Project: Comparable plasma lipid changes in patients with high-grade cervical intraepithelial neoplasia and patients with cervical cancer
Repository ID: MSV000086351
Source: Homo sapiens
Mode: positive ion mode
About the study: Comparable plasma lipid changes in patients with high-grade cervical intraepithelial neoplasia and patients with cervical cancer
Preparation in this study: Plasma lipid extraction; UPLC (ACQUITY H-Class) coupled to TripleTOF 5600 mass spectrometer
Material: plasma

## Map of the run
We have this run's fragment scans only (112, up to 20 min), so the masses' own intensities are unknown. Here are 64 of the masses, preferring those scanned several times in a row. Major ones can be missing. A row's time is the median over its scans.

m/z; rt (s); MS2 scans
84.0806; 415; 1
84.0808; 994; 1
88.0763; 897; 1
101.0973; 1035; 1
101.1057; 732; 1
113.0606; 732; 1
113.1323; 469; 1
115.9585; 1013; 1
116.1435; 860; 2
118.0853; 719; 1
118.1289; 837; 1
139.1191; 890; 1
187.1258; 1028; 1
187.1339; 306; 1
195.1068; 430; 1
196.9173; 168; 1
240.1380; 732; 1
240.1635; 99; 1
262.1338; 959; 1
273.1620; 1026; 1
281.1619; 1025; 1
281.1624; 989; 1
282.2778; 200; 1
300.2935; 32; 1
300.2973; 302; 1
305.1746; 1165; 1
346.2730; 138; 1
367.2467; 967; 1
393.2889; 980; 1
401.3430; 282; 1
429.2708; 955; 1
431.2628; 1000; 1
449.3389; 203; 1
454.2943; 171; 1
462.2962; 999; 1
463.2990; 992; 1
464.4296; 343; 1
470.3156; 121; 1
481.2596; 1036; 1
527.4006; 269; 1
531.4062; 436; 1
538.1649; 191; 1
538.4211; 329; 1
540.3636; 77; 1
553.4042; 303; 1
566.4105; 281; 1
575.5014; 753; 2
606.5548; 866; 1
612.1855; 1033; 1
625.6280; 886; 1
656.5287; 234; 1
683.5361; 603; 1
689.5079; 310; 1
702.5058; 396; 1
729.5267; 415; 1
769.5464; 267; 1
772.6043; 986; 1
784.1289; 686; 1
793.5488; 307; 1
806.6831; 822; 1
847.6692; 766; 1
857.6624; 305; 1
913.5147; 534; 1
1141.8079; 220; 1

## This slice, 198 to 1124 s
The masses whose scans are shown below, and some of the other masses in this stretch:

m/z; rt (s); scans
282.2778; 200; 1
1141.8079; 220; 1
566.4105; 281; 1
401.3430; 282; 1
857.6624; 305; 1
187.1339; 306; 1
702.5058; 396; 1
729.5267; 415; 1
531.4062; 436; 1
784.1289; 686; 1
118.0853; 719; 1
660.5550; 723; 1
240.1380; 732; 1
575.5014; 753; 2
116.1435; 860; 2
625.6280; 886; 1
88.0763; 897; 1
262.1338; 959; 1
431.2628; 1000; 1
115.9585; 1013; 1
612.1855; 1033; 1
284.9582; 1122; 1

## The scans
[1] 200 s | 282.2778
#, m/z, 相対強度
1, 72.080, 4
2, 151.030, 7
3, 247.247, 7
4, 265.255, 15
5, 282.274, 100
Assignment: Best ion formula, uncertain: C18H36NO+. This scan alone may not settle the call.

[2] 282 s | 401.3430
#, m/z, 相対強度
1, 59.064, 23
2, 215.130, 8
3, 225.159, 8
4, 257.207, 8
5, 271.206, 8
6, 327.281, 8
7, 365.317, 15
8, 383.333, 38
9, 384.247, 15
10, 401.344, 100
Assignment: Best ion formula, uncertain: C27H45O2+.

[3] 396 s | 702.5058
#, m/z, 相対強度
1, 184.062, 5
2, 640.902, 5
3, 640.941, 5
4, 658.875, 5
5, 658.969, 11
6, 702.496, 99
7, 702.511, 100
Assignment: Best ion formula, uncertain: C38H73NO8P+. This scan alone may not settle the call.

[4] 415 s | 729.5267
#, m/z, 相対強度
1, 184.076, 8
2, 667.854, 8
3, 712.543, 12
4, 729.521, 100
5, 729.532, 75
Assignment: Best ion formula, uncertain: C40H75NO8P+. What was isolated is the M+1 isotope of that ion.

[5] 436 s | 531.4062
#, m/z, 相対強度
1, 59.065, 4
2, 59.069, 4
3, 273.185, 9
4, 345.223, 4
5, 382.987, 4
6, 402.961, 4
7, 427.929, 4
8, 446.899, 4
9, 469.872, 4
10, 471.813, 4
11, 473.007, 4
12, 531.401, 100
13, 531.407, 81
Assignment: Best ion formula, uncertain: C30H59O5S+. This scan alone may not settle the call.

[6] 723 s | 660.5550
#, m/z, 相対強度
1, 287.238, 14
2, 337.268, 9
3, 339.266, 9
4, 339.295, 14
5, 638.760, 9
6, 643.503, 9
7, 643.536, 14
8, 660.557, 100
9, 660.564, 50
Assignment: Best ion formula, uncertain: C41H74NO5+.

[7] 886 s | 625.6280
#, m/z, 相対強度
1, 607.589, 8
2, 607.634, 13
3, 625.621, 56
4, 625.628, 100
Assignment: Likely inorganic or metal-containing ion. Estimated probability 0.65.

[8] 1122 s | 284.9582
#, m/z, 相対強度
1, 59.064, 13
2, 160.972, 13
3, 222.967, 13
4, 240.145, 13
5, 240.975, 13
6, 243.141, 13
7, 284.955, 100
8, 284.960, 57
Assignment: Best ion formula, uncertain: C6H13Cl3O4P+.

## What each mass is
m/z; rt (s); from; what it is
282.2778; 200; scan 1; tentatively C18H36NO+
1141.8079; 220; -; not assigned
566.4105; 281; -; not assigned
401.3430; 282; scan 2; tentatively C27H45O2+
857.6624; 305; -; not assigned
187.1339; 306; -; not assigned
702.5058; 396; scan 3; tentatively C38H73NO8P+
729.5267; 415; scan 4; perhaps an isotope peak of C40H75NO8P+
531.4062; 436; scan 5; tentatively C30H59O5S+
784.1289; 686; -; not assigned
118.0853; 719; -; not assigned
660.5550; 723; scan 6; tentatively C41H74NO5+
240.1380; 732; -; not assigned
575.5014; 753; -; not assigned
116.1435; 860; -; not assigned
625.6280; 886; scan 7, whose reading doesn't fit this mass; not assigned
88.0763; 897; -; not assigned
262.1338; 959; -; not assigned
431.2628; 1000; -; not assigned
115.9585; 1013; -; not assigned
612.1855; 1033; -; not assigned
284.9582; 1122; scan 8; tentatively C6H13Cl3O4P+